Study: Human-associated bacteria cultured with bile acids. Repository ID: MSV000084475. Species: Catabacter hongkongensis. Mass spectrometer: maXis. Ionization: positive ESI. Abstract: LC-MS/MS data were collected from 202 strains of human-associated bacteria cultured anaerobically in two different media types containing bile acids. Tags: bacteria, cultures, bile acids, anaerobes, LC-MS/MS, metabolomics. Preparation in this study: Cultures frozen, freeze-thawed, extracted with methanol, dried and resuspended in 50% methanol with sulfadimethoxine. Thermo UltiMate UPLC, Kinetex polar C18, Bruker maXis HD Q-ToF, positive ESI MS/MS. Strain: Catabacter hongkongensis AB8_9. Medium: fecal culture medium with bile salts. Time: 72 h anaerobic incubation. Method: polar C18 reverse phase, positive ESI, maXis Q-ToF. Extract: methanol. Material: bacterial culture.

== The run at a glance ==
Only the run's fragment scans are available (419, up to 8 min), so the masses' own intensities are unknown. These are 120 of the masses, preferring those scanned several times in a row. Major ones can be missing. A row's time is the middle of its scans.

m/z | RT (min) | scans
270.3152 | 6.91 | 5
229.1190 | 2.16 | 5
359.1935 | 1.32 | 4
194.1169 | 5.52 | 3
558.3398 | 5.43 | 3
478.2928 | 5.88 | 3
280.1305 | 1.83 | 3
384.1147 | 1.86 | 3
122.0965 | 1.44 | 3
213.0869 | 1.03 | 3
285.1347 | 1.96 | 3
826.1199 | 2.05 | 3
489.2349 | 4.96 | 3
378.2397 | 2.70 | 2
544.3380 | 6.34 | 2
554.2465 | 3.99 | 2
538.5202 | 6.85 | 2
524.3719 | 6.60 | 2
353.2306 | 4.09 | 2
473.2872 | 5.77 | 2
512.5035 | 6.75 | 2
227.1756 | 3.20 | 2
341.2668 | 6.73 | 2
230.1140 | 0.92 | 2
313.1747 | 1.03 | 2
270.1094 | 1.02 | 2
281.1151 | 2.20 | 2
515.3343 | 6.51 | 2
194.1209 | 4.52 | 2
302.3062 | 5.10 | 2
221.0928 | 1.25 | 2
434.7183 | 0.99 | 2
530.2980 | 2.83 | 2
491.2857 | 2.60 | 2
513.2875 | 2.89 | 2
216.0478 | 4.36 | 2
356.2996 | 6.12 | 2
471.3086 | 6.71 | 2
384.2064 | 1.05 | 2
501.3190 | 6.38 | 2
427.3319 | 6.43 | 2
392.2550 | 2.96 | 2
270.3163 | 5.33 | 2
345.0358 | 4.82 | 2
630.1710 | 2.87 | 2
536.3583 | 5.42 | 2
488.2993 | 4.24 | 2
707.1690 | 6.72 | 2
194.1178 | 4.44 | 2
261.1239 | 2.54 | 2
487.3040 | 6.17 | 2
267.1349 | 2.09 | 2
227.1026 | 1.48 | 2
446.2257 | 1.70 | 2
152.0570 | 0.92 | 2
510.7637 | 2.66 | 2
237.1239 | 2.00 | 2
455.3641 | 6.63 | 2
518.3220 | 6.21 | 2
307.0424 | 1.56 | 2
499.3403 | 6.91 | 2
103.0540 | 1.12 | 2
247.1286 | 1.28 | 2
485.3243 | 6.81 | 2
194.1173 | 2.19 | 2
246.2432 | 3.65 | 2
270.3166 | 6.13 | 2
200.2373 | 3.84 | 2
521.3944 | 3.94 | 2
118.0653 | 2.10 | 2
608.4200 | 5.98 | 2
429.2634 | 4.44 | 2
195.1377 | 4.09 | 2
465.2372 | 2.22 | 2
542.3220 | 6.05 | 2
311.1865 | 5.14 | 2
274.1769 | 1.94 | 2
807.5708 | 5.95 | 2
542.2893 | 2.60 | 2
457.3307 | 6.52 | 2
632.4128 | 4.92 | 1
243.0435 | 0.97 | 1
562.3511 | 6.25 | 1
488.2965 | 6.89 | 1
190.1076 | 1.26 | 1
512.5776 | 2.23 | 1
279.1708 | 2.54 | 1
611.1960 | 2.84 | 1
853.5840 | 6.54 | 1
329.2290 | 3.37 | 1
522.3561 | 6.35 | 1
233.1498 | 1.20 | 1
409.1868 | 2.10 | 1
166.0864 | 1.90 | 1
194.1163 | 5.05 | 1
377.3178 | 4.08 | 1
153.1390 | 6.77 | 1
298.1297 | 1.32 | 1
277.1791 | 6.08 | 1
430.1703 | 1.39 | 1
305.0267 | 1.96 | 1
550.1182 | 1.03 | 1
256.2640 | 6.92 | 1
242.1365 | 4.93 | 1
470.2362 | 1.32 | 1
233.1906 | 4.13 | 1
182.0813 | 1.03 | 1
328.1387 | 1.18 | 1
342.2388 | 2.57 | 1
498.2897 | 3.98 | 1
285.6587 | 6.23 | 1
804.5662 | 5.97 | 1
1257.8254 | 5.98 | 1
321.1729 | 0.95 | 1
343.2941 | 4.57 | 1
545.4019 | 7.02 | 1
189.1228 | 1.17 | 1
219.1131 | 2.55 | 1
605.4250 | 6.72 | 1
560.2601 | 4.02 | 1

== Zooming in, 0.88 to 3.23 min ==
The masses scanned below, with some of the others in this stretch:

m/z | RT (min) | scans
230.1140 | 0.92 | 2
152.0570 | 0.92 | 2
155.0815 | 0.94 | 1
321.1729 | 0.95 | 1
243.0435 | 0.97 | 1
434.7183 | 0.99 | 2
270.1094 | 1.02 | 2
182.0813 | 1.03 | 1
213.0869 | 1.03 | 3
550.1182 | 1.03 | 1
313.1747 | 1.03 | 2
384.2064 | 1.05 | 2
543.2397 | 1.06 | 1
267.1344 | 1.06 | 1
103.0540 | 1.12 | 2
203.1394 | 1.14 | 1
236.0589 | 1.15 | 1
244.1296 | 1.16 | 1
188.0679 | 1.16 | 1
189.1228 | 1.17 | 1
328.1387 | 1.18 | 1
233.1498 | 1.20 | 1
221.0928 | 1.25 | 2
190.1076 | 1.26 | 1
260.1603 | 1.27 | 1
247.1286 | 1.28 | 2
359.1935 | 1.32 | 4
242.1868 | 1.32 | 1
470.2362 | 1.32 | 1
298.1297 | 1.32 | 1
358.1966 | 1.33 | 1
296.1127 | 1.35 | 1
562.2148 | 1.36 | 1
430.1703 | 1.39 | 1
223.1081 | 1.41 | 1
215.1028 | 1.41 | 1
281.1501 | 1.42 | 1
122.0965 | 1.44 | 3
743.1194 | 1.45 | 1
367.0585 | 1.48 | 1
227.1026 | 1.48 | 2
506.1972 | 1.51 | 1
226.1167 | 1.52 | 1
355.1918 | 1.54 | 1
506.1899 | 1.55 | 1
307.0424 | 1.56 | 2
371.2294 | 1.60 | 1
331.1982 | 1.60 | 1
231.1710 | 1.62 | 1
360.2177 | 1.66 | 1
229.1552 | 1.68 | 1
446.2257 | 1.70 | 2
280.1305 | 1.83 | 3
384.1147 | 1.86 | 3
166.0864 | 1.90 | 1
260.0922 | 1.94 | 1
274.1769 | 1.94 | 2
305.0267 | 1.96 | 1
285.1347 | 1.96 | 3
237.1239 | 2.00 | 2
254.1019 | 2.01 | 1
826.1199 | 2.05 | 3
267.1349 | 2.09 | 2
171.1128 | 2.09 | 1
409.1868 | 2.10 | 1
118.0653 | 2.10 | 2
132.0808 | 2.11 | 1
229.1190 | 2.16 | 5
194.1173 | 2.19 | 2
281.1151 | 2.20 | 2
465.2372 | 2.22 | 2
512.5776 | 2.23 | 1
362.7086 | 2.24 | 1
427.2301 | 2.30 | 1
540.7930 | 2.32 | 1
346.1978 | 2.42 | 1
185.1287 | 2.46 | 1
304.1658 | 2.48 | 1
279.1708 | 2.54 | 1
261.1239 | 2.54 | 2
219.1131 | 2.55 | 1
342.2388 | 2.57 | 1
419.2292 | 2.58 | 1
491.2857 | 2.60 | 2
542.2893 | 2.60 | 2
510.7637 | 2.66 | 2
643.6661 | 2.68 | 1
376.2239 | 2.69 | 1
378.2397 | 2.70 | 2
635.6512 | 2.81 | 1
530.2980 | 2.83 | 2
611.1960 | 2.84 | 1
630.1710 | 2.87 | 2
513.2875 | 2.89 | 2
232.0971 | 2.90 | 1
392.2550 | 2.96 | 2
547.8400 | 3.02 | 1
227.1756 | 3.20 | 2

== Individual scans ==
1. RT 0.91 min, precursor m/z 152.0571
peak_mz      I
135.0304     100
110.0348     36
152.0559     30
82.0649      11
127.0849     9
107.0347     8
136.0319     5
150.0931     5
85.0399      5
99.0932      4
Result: Ion formula C5H6N5O+; adduct and structure open. Likely class: Imidazopyrimidines.
Peak formulas, by exact mass:
  85.0399 C3H5N2O+ loss of C2HN3
  107.0347 C4H3N4+ loss of CH3NO
  110.0348 C4H4N3O+ loss of CH2N2
  135.0304 C5H3N4O+ loss of NH3
  152.0559 precursor

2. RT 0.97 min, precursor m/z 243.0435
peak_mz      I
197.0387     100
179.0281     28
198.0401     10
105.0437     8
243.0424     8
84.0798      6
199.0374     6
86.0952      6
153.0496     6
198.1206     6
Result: Likely formula C9H10N2O4S ([M+H]+, ion C9H11N2O4S+). Likely class: Carboxylic acids and derivatives.
Peak formulas, by exact mass:
  105.0437 C6H5N2+ loss of C3H6O4S
  179.0281 C8H7N2OS+ loss of CH2O2 + H2O
  197.0387 C8H9N2O2S+ loss of CH2O2
  243.0424 precursor

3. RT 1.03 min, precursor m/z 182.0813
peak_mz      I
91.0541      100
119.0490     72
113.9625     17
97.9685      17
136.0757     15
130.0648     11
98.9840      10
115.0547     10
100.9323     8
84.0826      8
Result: Ion formula C9H12NO3+; adduct and structure open.
Peak formulas, by exact mass:
  91.0541 C7H7+ loss of C2H5NO3
  119.0490 C8H7O+ loss of CH5NO2
  136.0757 C8H10NO+ loss of CH2O2

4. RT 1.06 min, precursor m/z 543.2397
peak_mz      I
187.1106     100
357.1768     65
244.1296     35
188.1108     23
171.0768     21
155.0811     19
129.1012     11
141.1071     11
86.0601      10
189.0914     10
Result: Likely formula C22H34N6O10 ([M+H]+, ion C22H35N6O10+). This scan alone may not settle the call.
Peak formulas, by exact mass:
  86.0601 C4H8NO+
  155.0811 C7H11N2O2+
  171.0768 C7H11N2O3+
  187.1106 C11H13N3+•
  189.0914 C12H13O2+
  244.1296 C10H18N3O4+

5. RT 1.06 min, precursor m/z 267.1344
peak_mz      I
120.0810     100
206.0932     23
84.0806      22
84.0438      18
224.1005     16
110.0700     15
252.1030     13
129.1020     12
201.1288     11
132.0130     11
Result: Likely formula C13H18N2O4 ([M+H]+, ion C13H19N2O4+).
Peak formulas, by exact mass:
  84.0438 C4H6NO+ loss of C9H13NO3
  84.0806 C5H10N+ loss of C8H9NO4
  120.0810 C8H10N+ loss of C5H9NO4
  129.1020 C6H13N2O+ loss of C7H6O3
  206.0932 C12H14O3+•

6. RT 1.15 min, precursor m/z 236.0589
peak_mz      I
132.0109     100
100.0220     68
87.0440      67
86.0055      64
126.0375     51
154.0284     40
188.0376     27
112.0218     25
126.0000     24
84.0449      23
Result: Best ion formula, uncertain: C8H14NO5S+.
Peak formulas, by exact mass:
  84.0449 C4H6NO+ loss of C4H8O4S
  86.0055 C3H4NS+ loss of C5H10O5
  87.0440 C4H7O2+ loss of C4H7NO3S
  100.0220 C4H6NS+ loss of C4H8O5
  112.0218 C5H6NS+ loss of C3H8O5
  126.0000 C5H4NOS+
  126.0375 C6H8NS+ loss of C2H6O5
  132.0109 C4H6NO2S+ loss of C4H8O3
  188.0376 C7H10NO3S+ loss of CH4O2

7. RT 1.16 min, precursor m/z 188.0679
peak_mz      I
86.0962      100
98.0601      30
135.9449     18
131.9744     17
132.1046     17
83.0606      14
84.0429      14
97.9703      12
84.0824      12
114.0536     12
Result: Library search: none. Formula: undetermined. Small ions: 98.0601 C5H8NO+, 83.0606 C4H7N2+.

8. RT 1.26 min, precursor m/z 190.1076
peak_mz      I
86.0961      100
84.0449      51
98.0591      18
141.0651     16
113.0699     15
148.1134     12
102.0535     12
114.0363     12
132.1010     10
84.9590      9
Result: Ion formula C8H16NO4+; adduct and structure open. Likely class: Carboxylic acids and derivatives.
Peak formulas, by exact mass:
  84.0449 C4H6NO+ loss of C4H10O3
  86.0961 C5H12N+ loss of C3H4O4
  98.0591 C5H8NO+ loss of C3H8O3
  132.1010 C6H14NO2+ loss of C2H2O2

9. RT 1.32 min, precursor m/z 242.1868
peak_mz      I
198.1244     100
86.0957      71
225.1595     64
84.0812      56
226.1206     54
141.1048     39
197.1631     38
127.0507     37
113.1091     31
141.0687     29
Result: Best ion formula, uncertain: C12H24N3O2+.

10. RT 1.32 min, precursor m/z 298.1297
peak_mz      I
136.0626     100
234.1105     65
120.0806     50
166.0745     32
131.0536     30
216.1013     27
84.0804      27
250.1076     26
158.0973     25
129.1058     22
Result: Ion formula C14H20NO6+; adduct and structure open. This scan alone may not settle the call.

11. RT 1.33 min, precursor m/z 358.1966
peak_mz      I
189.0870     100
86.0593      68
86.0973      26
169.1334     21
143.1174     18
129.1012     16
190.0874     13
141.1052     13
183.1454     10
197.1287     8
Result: Best ion formula, uncertain: C16H28N3O6+. This scan alone may not settle the call.
Peak formulas, by exact mass:
  86.0593 C4H8NO+
  86.0973 C5H12N+
  143.1174 C7H15N2O+
  169.1334 C9H17N2O+ loss of C7H11NO5
  189.0870 C7H13N2O4+ loss of C9H15NO2
  197.1287 C10H17N2O2+ loss of C6H11NO4

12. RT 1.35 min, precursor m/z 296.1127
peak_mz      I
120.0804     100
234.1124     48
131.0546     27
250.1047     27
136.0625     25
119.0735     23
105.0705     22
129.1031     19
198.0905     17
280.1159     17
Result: Ion formula C14H18NO6+; adduct and structure open. This scan alone may not settle the call.
Peak formulas, by exact mass:
  105.0705 C8H9+ loss of C6H9NO6
  119.0735 C8H9N+•
  120.0804 C8H10N+ loss of C6H8O6
  198.0905 C13H12NO+
  234.1124 C13H16NO3+ loss of CH2O3

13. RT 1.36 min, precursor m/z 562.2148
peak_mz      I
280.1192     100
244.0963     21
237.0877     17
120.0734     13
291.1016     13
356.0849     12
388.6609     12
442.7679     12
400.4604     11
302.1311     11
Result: Best ion formula, uncertain: C24H36NO14+. This scan alone may not settle the call.
Peak formulas, by exact mass:
  244.0963 C14H14NO3+
  280.1192 C14H18NO5+
  291.1016 C19H15O3+
  302.1311 C21H18O2+•

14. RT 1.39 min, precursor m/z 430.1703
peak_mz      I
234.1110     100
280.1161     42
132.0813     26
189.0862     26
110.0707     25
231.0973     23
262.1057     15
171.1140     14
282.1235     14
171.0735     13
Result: Ion formula C19H28NO10+; adduct and structure open. This scan alone may not settle the call.

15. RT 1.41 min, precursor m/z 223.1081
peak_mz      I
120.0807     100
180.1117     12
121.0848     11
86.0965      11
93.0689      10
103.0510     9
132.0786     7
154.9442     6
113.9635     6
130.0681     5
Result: Likely formula C11H14N2O3 ([M+H]+, ion C11H15N2O3+).
Peak formulas, by exact mass:
  86.0965 C5H12N+ loss of C6H3NO3
  93.0689 C7H9+ loss of C4H6N2O3
  103.0510 C3H7N2O2+ loss of C8H8O
  120.0807 C8H10N+ loss of C3H5NO3

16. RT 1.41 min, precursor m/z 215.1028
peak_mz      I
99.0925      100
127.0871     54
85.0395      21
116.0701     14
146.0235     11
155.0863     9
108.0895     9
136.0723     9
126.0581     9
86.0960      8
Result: Likely formula C9H14N2O4 ([M+H]+, ion C9H15N2O4+). Likely class: Carboxylic acids and derivatives.
Peak formulas, by exact mass:
  85.0395 C3H5N2O+ loss of C6H10O3
  86.0960 C5H12N+ loss of C4H3NO4
  99.0925 C5H11N2+ loss of C4H4O4
  116.0701 C5H10NO2+ loss of C4H5NO2
  127.0871 C6H11N2O+ loss of C3H4O3

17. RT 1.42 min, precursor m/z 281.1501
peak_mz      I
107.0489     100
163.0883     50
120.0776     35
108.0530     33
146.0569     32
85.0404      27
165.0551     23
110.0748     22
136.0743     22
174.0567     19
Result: Ion formula C14H21N2O4+; adduct and structure open. This scan alone may not settle the call.

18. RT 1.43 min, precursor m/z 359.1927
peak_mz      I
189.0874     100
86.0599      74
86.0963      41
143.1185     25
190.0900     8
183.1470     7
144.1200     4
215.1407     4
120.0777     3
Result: Likely formula C15H26N4O6 ([M+H]+, ion C15H27N4O6+). Likely class: Carboxylic acids and derivatives.
Peak formulas, by exact mass:
  86.0599 C4H8NO+
  86.0963 C5H12N+
  143.1185 C7H15N2O+
  189.0874 C7H13N2O4+ loss of C8H14N2O2
Chance of each structure for C15H26N4O6 [M+H]+:
  0.10 CC(C)CC(NC(=O)CN)C(=O)N1CC(O)CC1C(=O)NCC(=O)O (in silico)
  0.04 CCC(C)C(NC(=O)CN)C(=O)N1CC(O)CC1C(=O)NCC(=O)O (in silico)
  0.86 not listed

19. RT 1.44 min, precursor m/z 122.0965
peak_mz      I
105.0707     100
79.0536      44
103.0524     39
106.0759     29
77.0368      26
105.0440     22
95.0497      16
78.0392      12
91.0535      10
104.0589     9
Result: Best ion formula, uncertain: C8H12N+. This scan alone may not settle the call.
Peak formulas, by exact mass:
  79.0536 C6H7+ loss of C2H5N
  91.0535 C7H7+ loss of CH5N
  105.0707 C8H9+ loss of NH3

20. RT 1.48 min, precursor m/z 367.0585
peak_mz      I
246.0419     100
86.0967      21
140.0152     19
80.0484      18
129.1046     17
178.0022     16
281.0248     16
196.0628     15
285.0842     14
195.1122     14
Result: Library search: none. Formula: undetermined. Small ions: 86.0967 C5H12N+. Often a marker: 86.0967 (leucine or isoleucine immonium); isomers are possible.

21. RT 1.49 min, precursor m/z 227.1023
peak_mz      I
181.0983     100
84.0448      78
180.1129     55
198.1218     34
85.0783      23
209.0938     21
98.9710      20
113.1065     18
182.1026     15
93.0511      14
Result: Best ion formula, uncertain: C10H15N2O4+. Some main peaks are unassigned, so the spectrum may be mixed.

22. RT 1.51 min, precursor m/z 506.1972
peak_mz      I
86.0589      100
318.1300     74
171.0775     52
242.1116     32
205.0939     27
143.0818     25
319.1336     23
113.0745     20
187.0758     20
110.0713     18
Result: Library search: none. Formula: undetermined. Small ions: 143.0818 C6H11N2O2+, 110.0713 C5H8N3+. Often a marker: 110.0713 (histidine immonium); isomers are possible.

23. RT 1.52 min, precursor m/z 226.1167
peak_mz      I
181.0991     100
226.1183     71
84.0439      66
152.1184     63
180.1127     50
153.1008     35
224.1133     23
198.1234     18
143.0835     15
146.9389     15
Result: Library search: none. Formula: undetermined. Small ions: 84.0439 C4H6NO+. Often a marker: 84.0439 (glutamate or glutamine fragment); isomers are possible.

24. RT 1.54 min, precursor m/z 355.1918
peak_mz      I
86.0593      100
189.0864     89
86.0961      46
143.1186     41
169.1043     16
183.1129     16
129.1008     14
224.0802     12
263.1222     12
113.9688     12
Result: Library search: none. Formula: undetermined. Small ions: 143.1186 C7H15N2O+, 86.0961 C5H12N+, 86.0593 C4H8NO+. Often a marker: 86.0961 (leucine or isoleucine immonium); isomers are possible.

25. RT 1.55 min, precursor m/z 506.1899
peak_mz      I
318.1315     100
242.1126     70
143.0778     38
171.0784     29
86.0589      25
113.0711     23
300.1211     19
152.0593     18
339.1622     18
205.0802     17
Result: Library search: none. Formula: undetermined. Small ions: 113.0711 C5H9N2O+.

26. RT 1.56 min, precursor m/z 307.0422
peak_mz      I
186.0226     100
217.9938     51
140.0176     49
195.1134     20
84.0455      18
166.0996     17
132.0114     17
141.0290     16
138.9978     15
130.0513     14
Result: Likely formula C10H14N2O5S2 ([M+H]+, ion C10H15N2O5S2+). This scan alone may not settle the call.
Peak formulas, by exact mass:
  132.0114 C4H6NO2S+ loss of C6H9NO3S
  141.0290 C5H5N2O3+ loss of C5H10O2S2
  166.0996 C10H14O2+•
  186.0226 C7H8NO3S+ loss of C3H7NO2S
  195.1134 C10H15N2O2+ loss of O3S2
  217.9938 C7H8NO3S2+ loss of C3H7NO2

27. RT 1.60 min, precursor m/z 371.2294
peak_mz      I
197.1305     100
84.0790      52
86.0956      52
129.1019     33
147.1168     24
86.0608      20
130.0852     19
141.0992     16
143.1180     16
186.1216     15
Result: Ion formula C17H31N4O5+; adduct and structure open.

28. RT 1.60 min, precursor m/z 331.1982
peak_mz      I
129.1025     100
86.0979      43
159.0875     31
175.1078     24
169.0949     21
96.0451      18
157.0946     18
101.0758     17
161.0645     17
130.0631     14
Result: Best ion formula, uncertain: C14H27N4O5+. This scan alone may not settle the call.

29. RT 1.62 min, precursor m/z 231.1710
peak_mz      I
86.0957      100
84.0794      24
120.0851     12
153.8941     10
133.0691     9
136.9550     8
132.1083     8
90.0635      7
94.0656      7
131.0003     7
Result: Best ion formula, uncertain: C11H23N2O3+. Likely class: Carboxylic acids and derivatives.
Peak formulas, by exact mass:
  86.0957 C5H12N+ loss of C6H11NO3
  94.0656 C6H8N+

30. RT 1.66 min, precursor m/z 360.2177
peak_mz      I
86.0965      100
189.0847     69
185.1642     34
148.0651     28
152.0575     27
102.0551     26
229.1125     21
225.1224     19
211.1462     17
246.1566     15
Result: Best ion formula, uncertain: C21H30NO4+. This scan alone may not settle the call. Some main peaks are unassigned, so the spectrum may be mixed.

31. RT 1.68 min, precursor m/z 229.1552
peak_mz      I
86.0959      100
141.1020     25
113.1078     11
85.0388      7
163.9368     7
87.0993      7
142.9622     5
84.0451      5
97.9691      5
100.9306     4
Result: Best ion formula, uncertain: C11H21N2O3+. Likely class: Carboxylic acids and derivatives.
Peak formulas, by exact mass:
  84.0451 C4H6NO+ loss of C7H15NO2
  85.0388 C3H5N2O+ loss of C8H16O2
  86.0959 C5H12N+ loss of C6H9NO3
  113.1078 C6H13N2+ loss of C5H8O3
  141.1020 C7H13N2O+ loss of C4H8O2

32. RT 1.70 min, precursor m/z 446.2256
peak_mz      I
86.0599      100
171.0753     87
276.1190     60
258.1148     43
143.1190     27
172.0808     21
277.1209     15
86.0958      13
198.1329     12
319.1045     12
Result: Likely formula C18H31N5O8 ([M+H]+, ion C18H32N5O8+). This scan alone may not settle the call.
Peak formulas, by exact mass:
  86.0599 C4H8NO+
  86.0958 C5H12N+
  171.0753 C5H9N5O2+•
  276.1190 C10H18N3O6+ loss of C8H14N2O2
  319.1045 C16H17NO6+•

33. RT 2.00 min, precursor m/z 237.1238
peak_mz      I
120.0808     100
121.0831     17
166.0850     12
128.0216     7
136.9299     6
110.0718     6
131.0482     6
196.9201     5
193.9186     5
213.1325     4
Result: Likely formula C12H16N2O3 ([M+H]+, ion C12H17N2O3+). Likely class: Carboxylic acids and derivatives.
Peak formulas, by exact mass:
  120.0808 C8H10N+ loss of C4H7NO3
  131.0482 C9H7O+ loss of C3H10N2O2
Chance of each structure for C12H16N2O3 [M+H]+:
  0.22 beta-Ala-Phe, NCCC(=O)NC(Cc1ccccc1)C(=O)O
  0.08 Ala-phe, CC(N)C(=O)NC(Cc1ccccc1)C(=O)O
  0.70 not listed

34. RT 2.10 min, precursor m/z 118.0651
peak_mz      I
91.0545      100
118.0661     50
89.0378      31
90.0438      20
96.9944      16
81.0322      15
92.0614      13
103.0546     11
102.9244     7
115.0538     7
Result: Ion formula C8H8N+; adduct and structure open.
Peak formulas, by exact mass:
  89.0378 C7H5+ loss of CH3N
  91.0545 C7H7+ loss of HCN
  92.0614 C7H8+•
  118.0661 precursor

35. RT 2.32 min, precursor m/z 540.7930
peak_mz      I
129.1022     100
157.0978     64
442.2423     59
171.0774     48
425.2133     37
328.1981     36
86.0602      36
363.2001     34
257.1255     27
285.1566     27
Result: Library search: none. Formula: undetermined. Small ions: 129.1022 C6H13N2O+, 86.0602 C4H8NO+.

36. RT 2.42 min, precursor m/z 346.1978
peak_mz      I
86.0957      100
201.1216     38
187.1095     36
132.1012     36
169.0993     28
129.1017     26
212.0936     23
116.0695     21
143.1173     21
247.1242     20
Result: Ion formula C15H28N3O6+; adduct and structure open.
Peak formulas, by exact mass:
  86.0957 C5H12N+
  129.1017 C6H13N2O+
  132.1012 C6H14NO2+
  143.1173 C7H15N2O+
  187.1095 C11H13N3+•
  212.0936 C13H12N2O+•
Chance of each structure for C15H27N3O6 [M+H]+:
  0.10 Val-Asp-Ile, CCC(C)C(NC(=O)C(CC(=O)O)NC(=O)C(N)C(C)C)C(=O)O
  0.08 Ile-Asp-Val, CCC(C)C(N)C(=O)NC(CC(=O)O)C(=O)NC(C(=O)O)C(C)C
  0.08 Leu-Asp-Val, CC(C)CC(N)C(=O)NC(CC(=O)O)C(=O)NC(C(=O)O)C(C)C
  0.05 Asp-Val-Leu, CC(C)CC(NC(=O)C(NC(=O)C(N)CC(=O)O)C(C)C)C(=O)O
  0.69 not listed

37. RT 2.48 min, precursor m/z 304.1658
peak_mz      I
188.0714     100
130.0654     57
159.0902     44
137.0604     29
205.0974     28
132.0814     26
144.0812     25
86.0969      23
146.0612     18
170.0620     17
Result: Likely formula C16H21N3O3 ([M+H]+, ion C16H22N3O3+). Likely class: Carboxylic acids and derivatives.
Peak formulas, by exact mass:
  86.0969 C5H12N+
  130.0654 C9H8N+ loss of C7H14N2O3
  132.0814 C9H10N+ loss of C7H12N2O3
  137.0604 C8H9O2+ loss of C8H13N3O
  144.0812 C10H10N+ loss of C6H12N2O3
  188.0714 C11H10NO2+ loss of C5H12N2O
  205.0974 C11H13N2O2+ loss of C5H9NO
Chance of each structure for C16H21N3O3 [M+H]+:
  0.14 Val-trp, CC(C)C(N)C(=O)NC(Cc1c[nH]c2ccccc12)C(=O)O
  0.10 tryptophylvaline, CC(C)C(NC(=O)C(N)Cc1c[nH]c2ccccc12)C(=O)O
  0.76 not listed

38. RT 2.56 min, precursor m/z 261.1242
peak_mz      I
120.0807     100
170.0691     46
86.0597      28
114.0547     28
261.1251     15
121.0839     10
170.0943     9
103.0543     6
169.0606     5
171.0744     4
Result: [M+H]+ of C14H16N2O3. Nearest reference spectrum cyclo(Phe-4-Hyp), O=C1NC(Cc2ccccc2)C(=O)N2CC(O)CC12; the fit is partial, so an isomer is as likely. (Carboxylic acids and derivatives).
Peak formulas, by exact mass:
  103.0543 C8H7+ loss of C6H10N2O3
  114.0547 C5H8NO2+ loss of C9H9NO
  120.0807 C8H10N+ loss of C6H7NO3
  170.0691 C7H10N2O3+•
  261.1251 precursor

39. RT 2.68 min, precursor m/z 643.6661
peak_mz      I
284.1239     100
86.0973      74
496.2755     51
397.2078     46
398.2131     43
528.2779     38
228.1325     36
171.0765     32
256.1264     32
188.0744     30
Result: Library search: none. Formula: undetermined. Small ions: 171.0765 C7H11N2O3+.

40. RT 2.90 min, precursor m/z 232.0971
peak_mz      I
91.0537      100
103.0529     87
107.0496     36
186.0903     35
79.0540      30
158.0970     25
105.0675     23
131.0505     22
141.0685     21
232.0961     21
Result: Ion formula C13H14NO3+; adduct and structure open.
Peak formulas, by exact mass:
  79.0540 C6H7+ loss of C7H7NO3
  91.0537 C7H7+ loss of C6H7NO3
  107.0496 C7H7O+ loss of C6H7NO2
  158.0970 C11H12N+ loss of C2H2O3
  186.0903 C12H12NO+ loss of CH2O2
  232.0961 precursor

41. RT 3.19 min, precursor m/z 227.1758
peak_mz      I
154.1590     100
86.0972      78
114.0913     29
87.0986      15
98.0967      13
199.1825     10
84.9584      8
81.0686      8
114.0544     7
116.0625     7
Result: Ion formula C12H23N2O2+; adduct and structure open. Likely class: Carboxylic acids and derivatives.
Peak formulas, by exact mass:
  86.0972 C5H12N+ loss of C7H11NO2
  98.0967 C6H12N+ loss of C6H11NO2
  114.0544 C5H8NO2+ loss of C7H15N
  114.0913 C6H12NO+ loss of C6H11NO
  154.1590 C10H20N+ loss of C2H3NO2
Chance of each structure:
  0.14 Cyclo(L-leucyl-leucyl), CC(C)CC1NC(=O)C(CC(C)C)NC1=O as [M+H]+
  0.06 Leucylleucine, CC(C)CC(N)C(=O)NC(CC(C)C)C(=O)O as [M+H-H2O]+
  0.04 Cyclo-(Leu-Ile), CCC(C)C1N=C(O)C(CC(C)C)N=C1O as [M+H]+
  0.76 not listed

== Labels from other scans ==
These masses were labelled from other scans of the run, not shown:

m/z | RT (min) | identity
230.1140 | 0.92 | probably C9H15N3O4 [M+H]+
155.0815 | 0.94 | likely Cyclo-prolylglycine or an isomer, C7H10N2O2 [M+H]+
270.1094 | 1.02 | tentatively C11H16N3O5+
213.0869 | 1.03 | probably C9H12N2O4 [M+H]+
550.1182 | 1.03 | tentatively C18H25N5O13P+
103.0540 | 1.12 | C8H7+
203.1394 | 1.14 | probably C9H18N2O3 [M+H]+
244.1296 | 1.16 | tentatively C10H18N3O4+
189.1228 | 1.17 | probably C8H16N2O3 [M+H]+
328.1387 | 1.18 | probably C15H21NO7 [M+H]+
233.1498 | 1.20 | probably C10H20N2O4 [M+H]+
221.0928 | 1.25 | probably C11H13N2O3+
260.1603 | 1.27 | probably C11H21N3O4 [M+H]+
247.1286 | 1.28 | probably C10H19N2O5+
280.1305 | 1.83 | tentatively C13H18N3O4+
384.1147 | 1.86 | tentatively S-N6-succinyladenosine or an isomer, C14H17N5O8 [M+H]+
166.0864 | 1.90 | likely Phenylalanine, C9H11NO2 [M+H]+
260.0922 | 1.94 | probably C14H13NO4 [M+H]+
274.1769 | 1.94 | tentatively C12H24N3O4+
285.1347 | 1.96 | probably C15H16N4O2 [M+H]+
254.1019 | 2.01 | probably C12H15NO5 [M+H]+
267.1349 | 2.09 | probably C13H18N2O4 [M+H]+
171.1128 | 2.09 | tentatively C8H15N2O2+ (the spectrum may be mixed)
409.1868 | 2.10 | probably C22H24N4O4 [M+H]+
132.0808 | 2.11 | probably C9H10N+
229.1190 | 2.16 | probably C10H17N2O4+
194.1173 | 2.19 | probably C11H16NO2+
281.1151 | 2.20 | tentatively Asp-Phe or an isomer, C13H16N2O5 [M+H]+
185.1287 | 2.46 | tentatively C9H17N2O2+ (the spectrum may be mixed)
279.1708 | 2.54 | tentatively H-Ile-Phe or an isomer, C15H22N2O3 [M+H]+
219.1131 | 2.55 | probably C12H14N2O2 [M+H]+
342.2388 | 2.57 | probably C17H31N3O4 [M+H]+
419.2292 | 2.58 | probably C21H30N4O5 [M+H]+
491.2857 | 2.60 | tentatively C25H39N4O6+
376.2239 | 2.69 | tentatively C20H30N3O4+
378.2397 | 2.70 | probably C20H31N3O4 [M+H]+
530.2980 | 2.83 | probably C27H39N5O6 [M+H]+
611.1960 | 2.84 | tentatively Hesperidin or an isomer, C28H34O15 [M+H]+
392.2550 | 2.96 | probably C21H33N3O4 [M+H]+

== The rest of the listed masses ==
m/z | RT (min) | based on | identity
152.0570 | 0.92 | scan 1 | C5H6N5O+
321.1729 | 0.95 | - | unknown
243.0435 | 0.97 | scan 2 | probably C9H10N2O4S [M+H]+
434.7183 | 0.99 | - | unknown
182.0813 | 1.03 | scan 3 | C9H12NO3+
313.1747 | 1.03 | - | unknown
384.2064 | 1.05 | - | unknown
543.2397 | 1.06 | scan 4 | probably C22H34N6O10 [M+H]+
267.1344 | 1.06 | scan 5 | probably C13H18N2O4 [M+H]+
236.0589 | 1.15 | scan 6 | tentatively C8H14NO5S+
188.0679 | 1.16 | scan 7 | unknown
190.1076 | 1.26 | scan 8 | C8H16NO4+
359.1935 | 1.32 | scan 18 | probably C15H26N4O6 [M+H]+
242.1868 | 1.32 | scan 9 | tentatively C12H24N3O2+
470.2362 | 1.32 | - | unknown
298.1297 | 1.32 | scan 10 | probably C14H20NO6+
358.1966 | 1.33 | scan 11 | tentatively C16H28N3O6+
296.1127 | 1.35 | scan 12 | probably C14H18NO6+
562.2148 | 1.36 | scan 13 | tentatively C24H36NO14+
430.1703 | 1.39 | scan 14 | probably C19H28NO10+
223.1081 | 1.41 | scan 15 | probably C11H14N2O3 [M+H]+
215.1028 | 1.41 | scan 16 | probably C9H14N2O4 [M+H]+
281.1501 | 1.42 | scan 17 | probably C14H21N2O4+
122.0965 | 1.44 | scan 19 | tentatively C8H12N+
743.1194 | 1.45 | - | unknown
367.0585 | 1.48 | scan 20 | unknown
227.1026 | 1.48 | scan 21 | tentatively C10H15N2O4+ (the spectrum may be mixed)
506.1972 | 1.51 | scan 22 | unknown
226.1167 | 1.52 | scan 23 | unknown
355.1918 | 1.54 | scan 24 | unknown
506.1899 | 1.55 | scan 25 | unknown
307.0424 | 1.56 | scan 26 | probably C10H14N2O5S2 [M+H]+
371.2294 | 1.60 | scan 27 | probably C17H31N4O5+
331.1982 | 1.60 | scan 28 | tentatively C14H27N4O5+
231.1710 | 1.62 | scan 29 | tentatively C11H23N2O3+
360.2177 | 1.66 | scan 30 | tentatively C21H30NO4+ (the spectrum may be mixed)
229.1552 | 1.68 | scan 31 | tentatively C11H21N2O3+
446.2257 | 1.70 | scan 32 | probably C18H31N5O8 [M+H]+
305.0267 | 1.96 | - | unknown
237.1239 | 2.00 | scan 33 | probably C12H16N2O3 [M+H]+
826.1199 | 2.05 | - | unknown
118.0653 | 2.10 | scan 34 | C8H8N+
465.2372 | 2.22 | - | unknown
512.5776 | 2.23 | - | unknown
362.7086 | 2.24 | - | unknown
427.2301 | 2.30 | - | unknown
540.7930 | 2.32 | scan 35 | unknown
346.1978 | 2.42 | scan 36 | C15H28N3O6+
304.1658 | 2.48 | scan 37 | probably C16H21N3O3 [M+H]+
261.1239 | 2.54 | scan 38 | tentatively cyclo(Phe-4-Hyp) or an isomer, C14H16N2O3 [M+H]+
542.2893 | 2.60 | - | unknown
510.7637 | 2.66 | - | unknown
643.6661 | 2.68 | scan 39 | unknown
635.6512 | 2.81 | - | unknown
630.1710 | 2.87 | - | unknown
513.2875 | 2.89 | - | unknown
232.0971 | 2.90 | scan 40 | C13H14NO3+
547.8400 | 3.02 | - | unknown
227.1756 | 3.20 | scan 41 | C12H23N2O2+